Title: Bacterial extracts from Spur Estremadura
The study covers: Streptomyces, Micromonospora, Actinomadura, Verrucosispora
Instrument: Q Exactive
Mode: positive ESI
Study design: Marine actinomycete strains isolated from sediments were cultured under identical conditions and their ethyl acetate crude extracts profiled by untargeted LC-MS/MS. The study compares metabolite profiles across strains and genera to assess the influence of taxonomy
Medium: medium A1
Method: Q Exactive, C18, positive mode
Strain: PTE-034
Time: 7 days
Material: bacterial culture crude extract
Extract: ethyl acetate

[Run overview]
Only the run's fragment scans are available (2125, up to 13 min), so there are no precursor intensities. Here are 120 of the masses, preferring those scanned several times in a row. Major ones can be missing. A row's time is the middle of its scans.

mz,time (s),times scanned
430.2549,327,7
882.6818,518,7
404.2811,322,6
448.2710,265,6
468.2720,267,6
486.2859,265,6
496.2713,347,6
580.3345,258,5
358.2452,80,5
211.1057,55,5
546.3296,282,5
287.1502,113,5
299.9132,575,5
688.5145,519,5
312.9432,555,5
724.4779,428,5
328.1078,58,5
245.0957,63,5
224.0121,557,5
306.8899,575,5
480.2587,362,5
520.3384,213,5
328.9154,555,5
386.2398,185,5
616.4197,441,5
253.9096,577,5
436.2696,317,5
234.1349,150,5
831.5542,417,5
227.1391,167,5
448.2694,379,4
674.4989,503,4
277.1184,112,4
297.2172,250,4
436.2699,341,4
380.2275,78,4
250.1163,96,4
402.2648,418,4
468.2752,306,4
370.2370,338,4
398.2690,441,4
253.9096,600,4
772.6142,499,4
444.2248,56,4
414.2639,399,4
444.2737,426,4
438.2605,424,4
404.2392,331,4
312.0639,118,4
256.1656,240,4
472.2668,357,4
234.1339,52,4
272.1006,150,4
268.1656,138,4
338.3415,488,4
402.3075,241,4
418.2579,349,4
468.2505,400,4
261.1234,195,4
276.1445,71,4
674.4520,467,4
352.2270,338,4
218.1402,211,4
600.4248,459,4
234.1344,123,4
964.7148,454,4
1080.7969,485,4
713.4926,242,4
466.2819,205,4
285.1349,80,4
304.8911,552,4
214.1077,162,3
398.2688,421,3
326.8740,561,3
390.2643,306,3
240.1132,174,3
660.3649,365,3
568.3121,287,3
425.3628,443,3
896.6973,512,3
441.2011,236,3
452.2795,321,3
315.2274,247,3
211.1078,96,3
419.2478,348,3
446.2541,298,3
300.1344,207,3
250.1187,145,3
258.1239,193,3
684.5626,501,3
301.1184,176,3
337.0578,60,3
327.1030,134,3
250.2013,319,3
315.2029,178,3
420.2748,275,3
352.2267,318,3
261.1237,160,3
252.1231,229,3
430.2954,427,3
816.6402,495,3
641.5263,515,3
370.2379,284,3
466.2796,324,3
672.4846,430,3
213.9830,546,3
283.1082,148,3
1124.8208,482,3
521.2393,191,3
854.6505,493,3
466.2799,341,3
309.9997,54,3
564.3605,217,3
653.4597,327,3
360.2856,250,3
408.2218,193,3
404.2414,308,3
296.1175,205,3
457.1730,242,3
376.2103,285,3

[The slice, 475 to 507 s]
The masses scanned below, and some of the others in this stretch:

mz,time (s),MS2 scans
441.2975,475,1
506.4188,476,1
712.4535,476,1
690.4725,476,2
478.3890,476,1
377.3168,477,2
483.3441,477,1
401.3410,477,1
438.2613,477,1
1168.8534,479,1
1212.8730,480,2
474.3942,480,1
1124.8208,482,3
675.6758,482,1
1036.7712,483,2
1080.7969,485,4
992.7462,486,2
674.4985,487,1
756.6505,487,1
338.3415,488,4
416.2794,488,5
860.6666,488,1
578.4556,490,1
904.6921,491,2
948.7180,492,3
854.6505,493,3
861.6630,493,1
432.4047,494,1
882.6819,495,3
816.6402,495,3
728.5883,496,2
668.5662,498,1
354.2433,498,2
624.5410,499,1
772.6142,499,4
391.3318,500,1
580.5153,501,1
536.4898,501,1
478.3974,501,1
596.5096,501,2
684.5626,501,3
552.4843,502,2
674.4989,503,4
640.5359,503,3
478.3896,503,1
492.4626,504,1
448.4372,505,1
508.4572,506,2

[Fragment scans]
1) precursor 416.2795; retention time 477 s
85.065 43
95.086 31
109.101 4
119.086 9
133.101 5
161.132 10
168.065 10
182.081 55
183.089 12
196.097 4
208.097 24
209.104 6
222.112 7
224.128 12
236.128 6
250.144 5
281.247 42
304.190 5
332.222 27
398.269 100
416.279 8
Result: Tentative: Piericidin-A1-CD (C25H37NO4, [M+H]+), CC=C(C)C(O)C(C)C=C(C)C=CCC(C)=CCc1[nH]c(OC)c(OC)c(=O)c1C, or a close isomer.

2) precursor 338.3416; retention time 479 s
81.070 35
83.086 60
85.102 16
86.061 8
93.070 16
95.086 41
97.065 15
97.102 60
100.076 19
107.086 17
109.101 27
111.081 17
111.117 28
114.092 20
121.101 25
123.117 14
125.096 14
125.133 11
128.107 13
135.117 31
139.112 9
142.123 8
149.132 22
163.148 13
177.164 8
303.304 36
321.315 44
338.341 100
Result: Assigned product ions: 97.102 C7H13+, 83.086 C6H11+. Ion formula C22H44NO+; adduct and structure open. May be an in-source fragment. Estimated probability 1.00.

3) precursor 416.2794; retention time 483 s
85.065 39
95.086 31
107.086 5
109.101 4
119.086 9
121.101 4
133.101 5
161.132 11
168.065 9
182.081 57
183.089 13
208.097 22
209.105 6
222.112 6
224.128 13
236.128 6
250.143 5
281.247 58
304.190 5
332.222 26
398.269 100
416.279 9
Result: Assigned product ions: 398.269 C25H36NO3+, 182.081 C9H12NO3+. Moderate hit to Piericidin-A1-CD, CC(C=CCC(C)=CCc1[nH]c(OC)c(OC)c(=O)c1C)=CC(C)C(O)C(C)=CC; C25H37NO4 as [M+H]+. The formula is firmer than the structure.

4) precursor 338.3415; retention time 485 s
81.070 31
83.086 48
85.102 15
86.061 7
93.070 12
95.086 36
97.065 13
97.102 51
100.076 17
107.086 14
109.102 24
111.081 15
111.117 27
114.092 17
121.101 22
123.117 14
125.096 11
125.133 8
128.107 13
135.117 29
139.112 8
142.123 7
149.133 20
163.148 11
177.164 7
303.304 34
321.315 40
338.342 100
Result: Fragments: 321.315 C22H41O+, 303.304 C22H39+, 97.102 C7H13+, 95.086 C7H11+, 83.086 C6H11+, 81.070 C6H9+. Ion formula C22H44NO+; adduct and structure open. Estimated probability 1.00.

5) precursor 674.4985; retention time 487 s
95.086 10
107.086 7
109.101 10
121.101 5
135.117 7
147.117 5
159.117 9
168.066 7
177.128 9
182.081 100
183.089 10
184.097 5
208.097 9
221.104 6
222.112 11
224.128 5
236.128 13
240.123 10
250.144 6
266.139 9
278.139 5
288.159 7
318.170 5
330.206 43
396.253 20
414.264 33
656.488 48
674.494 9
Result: Likely formula C40H67NO7 ([M+H]+, ion C40H68NO7+). Estimated probability 0.79.

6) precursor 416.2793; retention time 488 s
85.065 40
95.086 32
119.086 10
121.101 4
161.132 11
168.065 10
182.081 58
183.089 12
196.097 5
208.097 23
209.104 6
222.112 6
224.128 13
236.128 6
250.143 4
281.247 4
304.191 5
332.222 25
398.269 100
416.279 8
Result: The precursor loses H2O (water) to 398.269. C25H37NO4, [M+H]+: Piericidin-A1-CD or an isomer (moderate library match). CC=C(C)C(O)C(C)C=C(C)C=CCC(C)=CCc1[nH]c(OC)c(OC)c(=O)c1C

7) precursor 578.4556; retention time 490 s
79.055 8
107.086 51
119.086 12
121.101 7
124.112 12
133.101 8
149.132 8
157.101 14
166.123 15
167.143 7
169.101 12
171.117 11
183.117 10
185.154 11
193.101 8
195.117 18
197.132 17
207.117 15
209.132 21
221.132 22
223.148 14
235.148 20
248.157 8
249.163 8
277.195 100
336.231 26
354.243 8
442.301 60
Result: Small ions: 169.101 C13H13+, 157.101 C12H13+, 124.112 C8H14N+, 119.086 C9H11+, 107.086 C8H11+. Formula: undetermined. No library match.

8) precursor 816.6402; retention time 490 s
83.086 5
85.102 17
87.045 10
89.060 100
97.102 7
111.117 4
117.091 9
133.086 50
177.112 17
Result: Likely formula C42H86O13 ([M+NH4]+, ion C42H90NO13+). Estimated probability 0.97.

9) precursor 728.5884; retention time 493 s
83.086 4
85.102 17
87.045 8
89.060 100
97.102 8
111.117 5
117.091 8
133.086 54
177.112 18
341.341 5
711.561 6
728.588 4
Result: Tentatively CCCCCCCCCCCCCCCCCCOCCOCCOCCOCCOCCOCCOCCOCCOCCOCCO or a related isomer (C38H78O11, [M+NH4]+). Estimated probability 0.53. Class: Organooxygen compounds.

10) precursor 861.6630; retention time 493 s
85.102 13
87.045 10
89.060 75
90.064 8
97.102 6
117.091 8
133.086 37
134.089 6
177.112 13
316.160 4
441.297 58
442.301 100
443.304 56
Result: Small ions: 97.102 C7H13+, 89.060 C4H9O2+, 87.045 C4H7O2+, 85.102 C6H13+. Possible markers: 89.060 (polyethylene glycol unit). Formula: undetermined. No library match.

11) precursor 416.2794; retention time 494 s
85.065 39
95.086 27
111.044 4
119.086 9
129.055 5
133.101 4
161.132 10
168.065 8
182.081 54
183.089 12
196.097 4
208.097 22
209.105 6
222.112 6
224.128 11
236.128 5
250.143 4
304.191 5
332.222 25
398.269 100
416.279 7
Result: [M+H]+ of C25H37NO4. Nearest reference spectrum Piericidin-A1-CD, CC=C(C)C(O)C(C)C=C(C)C=CCC(C)=CCc1[nH]c(OC)c(OC)c(=O)c1C; the fit is partial, so an isomer is as likely.

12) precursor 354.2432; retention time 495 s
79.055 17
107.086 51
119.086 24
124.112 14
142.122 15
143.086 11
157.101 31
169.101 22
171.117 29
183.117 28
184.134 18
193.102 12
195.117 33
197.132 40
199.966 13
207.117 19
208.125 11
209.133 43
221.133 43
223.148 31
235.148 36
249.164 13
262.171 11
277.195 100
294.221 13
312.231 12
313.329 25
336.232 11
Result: Peaks explained: 277.195 C21H25+, 235.148 C18H19+, 221.133 C17H17+, 209.133 C16H17+, 197.132 C15H17+, 107.086 C8H11+. Ion formula C23H32NO2+; adduct and structure open. Estimated probability 1.00.

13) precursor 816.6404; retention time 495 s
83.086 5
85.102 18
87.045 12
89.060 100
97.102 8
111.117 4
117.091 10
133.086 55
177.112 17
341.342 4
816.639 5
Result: Likely formula C42H86O13 ([M+NH4]+, ion C42H90NO13+). Estimated probability 0.97.

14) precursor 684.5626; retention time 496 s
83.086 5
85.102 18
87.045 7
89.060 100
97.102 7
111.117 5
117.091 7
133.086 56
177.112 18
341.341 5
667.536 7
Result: Assigned ions: 117.091 C6H13O2+, 97.102 C7H13+, 87.045 C4H7O2+, 85.102 C6H13+. Tentatively CCCCCCCCCCCCCCCCCCOCCOCCOCCOCCOCCOCCOCCOCCOCCO or a related isomer (C36H74O10, [M+NH4]+). Estimated probability 0.54.

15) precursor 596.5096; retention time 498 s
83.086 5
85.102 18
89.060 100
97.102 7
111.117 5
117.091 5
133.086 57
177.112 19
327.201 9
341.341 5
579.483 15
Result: Assigned ions: 579.483 C32H67O8+, 327.201 C14H31O8+, 97.102 C7H13+, 85.102 C6H13+. Likely formula C32H66O8 ([M+NH4]+, ion C32H70NO8+). Estimated probability 0.97. Class: Organooxygen compounds.
Candidates for C32H66O8 [M+NH4]+, with the chance of each: CCCCCCCCCCCCCCCCCCOCCOCCOCCOCCOCCOCCOCCO 0.51; other 0.49

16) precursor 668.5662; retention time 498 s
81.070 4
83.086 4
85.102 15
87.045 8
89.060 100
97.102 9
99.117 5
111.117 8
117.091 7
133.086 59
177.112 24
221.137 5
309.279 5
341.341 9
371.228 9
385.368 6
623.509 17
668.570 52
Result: Losses from the precursor: C2H7N to 623.509. Assigned ions: 623.509 C34H71O9+, 341.341 C22H45O2+, 85.102 C6H13+. Likely formula C36H74O9 ([M+NH4]+, ion C36H78NO9+). Estimated probability 0.84.
Candidates for C36H74O9 [M+NH4]+, with the chance of each: CCCCCCCCCCOCCOCCOCCOCCOCCOCCOCCOCCOCCCCCCCCCC 0.26; CCCCCCCCCCCCCCCCCCCCOCCOCCOCCOCCOCCOCCOCCOCCO (in silico) 0.07; other 0.67

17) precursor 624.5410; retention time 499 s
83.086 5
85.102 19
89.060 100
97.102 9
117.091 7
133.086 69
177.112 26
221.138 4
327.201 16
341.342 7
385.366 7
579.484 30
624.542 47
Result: Fragment formulas: 579.484 C32H67O8+, 327.201 C14H31O8+, 97.102 C7H13+, 85.102 C6H13+. Likely formula C34H70O8 ([M+NH4]+, ion C34H74NO8+). Estimated probability 0.96.
Candidates for C34H70O8 [M+NH4]+, with the chance of each: CCCCCCCCCCCCCCCCCCCCOCCOCCOCCOCCOCCOCCOCCO (in silico) 0.16; CC(C)CCCC(C)CCCC(C)CCCC(C)CCOCCOCCOCCOCCOCCOCCOCCO 0.06; other 0.78

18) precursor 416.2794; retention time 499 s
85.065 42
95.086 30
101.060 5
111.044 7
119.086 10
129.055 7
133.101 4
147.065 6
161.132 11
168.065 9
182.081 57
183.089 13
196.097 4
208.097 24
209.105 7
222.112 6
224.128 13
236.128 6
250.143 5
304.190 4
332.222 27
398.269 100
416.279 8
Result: [M+H]+ of C25H37NO4. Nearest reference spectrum Piericidin-A1-CD, CC=C(C)C(O)C(C)C=C(C)C=CCC(C)=CCc1[nH]c(OC)c(OC)c(=O)c1C; the fit is partial, so an isomer is as likely.

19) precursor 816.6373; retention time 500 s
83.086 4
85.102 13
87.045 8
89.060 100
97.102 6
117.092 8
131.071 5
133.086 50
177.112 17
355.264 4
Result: Likely formula C42H86O13 ([M+NH4]+, ion C42H90NO13+). Estimated probability 0.96. Class: Organooxygen compounds.
Candidates for C42H86O13 [M+NH4]+, with the chance of each: CCCCCCCCCCCCCCCCCCOCCOCCOCCOCCOCCOCCOCCOCCOCCOCCOCCOCCO 0.48; CCCCCCCCC(CCCCCCCC)COCCOCCOCCOCCOCCOCCOCCOCCOCCOCCOCCOCCO 0.03; other 0.49

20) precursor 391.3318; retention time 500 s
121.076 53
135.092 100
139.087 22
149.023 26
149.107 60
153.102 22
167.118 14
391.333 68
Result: Fragments: 149.107 C9H13N2+, 135.092 C8H11N2+. Ion formula probably C24H43N2O2+. Estimated probability 0.59.

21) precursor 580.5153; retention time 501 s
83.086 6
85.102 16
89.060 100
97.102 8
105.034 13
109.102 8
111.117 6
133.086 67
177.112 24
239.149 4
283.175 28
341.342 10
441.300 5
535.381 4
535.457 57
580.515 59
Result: Losses from the precursor: C2H7N to 535.457. Fragment formulas: 535.457 C30H63O7+, 283.175 C12H27O7+, 109.102 C8H13+, 105.034 C7H5O+, 97.102 C7H13+, 85.102 C6H13+. Likely formula C32H66O7 ([M+NH4]+, ion C32H70NO7+). Estimated probability 0.84.
Candidates for C32H66O7 [M+NH4]+, with the chance of each: CCCCCCCCCCCCCCCCCCCCOCCOCCOCCOCCOCCOCCO (in silico) 0.16; CCCCCCCCCCCCCCCCCCOCCOCCOCCOCCOCCOCCOCC 0.03; other 0.81

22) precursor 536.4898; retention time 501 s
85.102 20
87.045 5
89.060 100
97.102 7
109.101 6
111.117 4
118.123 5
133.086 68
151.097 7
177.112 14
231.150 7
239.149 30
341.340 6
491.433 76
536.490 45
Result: Losses from the precursor: C2H7N to 491.433. Fragment formulas: 491.433 C28H59O6+, 239.149 C10H23O6+, 151.097 C6H15O4+, 85.102 C6H13+. Likely formula C30H62O6 ([M+NH4]+, ion C30H66NO6+). Estimated probability 0.88.
Candidates for C30H62O6 [M+NH4]+, with the chance of each: CCCCCCCCCCCCCCCCCCCCOCCOCCOCCOCCOCCO (in silico) 0.15; other 0.85

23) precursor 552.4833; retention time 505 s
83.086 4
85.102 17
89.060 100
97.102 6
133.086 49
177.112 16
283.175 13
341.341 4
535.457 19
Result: Losses from the precursor: NH3 to 535.457. [M+NH4]+ of C30H62O7; probably CCCCCCCCCCCCCCCCCCOCCOCCOCCOCCOCCOCCO or a near isomer. Estimated probability 0.71.

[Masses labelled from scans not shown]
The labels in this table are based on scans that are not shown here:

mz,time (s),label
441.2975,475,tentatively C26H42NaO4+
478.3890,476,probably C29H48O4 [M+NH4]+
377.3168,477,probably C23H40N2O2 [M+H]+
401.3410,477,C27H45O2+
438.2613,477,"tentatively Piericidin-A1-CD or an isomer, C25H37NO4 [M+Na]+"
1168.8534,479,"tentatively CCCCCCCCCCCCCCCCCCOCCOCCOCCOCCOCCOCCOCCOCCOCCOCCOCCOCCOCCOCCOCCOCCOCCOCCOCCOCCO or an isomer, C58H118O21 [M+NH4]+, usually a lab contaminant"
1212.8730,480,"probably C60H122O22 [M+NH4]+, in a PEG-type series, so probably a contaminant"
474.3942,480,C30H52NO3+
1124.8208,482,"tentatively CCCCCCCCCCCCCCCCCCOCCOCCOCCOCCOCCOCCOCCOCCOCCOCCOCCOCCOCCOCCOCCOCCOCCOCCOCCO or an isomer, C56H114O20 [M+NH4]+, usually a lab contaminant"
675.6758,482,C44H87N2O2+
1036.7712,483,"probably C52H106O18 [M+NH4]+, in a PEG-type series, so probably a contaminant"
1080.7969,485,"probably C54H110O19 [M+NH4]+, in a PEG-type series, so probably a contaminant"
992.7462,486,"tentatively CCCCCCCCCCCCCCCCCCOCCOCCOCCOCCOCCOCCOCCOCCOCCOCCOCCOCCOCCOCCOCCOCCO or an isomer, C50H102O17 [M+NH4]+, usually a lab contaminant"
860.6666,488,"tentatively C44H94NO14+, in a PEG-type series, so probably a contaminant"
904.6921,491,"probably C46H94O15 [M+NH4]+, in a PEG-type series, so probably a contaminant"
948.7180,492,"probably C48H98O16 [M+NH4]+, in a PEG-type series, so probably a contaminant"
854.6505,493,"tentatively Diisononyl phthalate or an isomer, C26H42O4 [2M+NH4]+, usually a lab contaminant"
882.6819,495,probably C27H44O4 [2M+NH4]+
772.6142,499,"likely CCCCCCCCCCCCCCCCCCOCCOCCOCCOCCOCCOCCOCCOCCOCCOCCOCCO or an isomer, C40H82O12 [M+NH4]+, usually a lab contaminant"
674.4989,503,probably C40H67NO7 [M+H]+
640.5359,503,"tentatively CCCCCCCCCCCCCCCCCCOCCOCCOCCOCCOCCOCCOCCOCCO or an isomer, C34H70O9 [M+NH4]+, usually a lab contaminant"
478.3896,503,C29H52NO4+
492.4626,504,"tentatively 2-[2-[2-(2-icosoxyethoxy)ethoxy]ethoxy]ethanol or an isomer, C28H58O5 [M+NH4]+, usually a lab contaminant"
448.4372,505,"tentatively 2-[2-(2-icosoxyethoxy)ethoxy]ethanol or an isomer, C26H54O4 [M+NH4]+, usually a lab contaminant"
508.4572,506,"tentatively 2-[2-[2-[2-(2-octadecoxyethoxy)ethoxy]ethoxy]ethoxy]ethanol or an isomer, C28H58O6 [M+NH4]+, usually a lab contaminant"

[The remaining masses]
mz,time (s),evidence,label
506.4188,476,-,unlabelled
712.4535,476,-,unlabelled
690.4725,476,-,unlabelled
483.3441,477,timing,probably [M+Na]+ of the molecule that gives 478.3890 (C29H48O4)
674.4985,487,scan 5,probably C40H67NO7 [M+H]+
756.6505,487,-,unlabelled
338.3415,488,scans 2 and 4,C22H44NO+
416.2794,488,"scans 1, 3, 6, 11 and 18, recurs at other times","tentatively Piericidin-A1-CD or an isomer, C25H37NO4 [M+H]+ (perhaps background, or a peak's tail)"
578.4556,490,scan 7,unlabelled
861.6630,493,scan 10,unlabelled
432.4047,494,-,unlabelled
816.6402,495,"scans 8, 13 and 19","probably C42H86O13 [M+NH4]+, in a PEG-type series, so probably a contaminant"
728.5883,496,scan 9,"tentatively CCCCCCCCCCCCCCCCCCOCCOCCOCCOCCOCCOCCOCCOCCOCCOCCO or an isomer, C38H78O11 [M+NH4]+, usually a lab contaminant"
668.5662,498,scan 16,"probably C36H74O9 [M+NH4]+, in a PEG-type series, so probably a contaminant"
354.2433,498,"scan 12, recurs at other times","C23H32NO2+ (perhaps background, or a peak's tail)"
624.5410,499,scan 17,"probably C34H70O8 [M+NH4]+, in a PEG-type series, so probably a contaminant"
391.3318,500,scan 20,tentatively C24H43N2O2+
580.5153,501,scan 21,"probably C32H66O7 [M+NH4]+, in a PEG-type series, so probably a contaminant"
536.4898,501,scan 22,"probably C30H62O6 [M+NH4]+, in a PEG-type series, so probably a contaminant"
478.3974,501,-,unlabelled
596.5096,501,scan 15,"probably C32H66O8 [M+NH4]+, in a PEG-type series, so probably a contaminant"
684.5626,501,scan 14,"tentatively CCCCCCCCCCCCCCCCCCOCCOCCOCCOCCOCCOCCOCCOCCOCCO or an isomer, C36H74O10 [M+NH4]+, usually a lab contaminant"
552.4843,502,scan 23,"likely CCCCCCCCCCCCCCCCCCOCCOCCOCCOCCOCCOCCO or an isomer, C30H62O7 [M+NH4]+, usually a lab contaminant"

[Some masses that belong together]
- At 476 s, 2 masses probably come from one molecule, C29H48O4: 478.3890 [M+NH4]+ and 483.3441 [M+Na]+.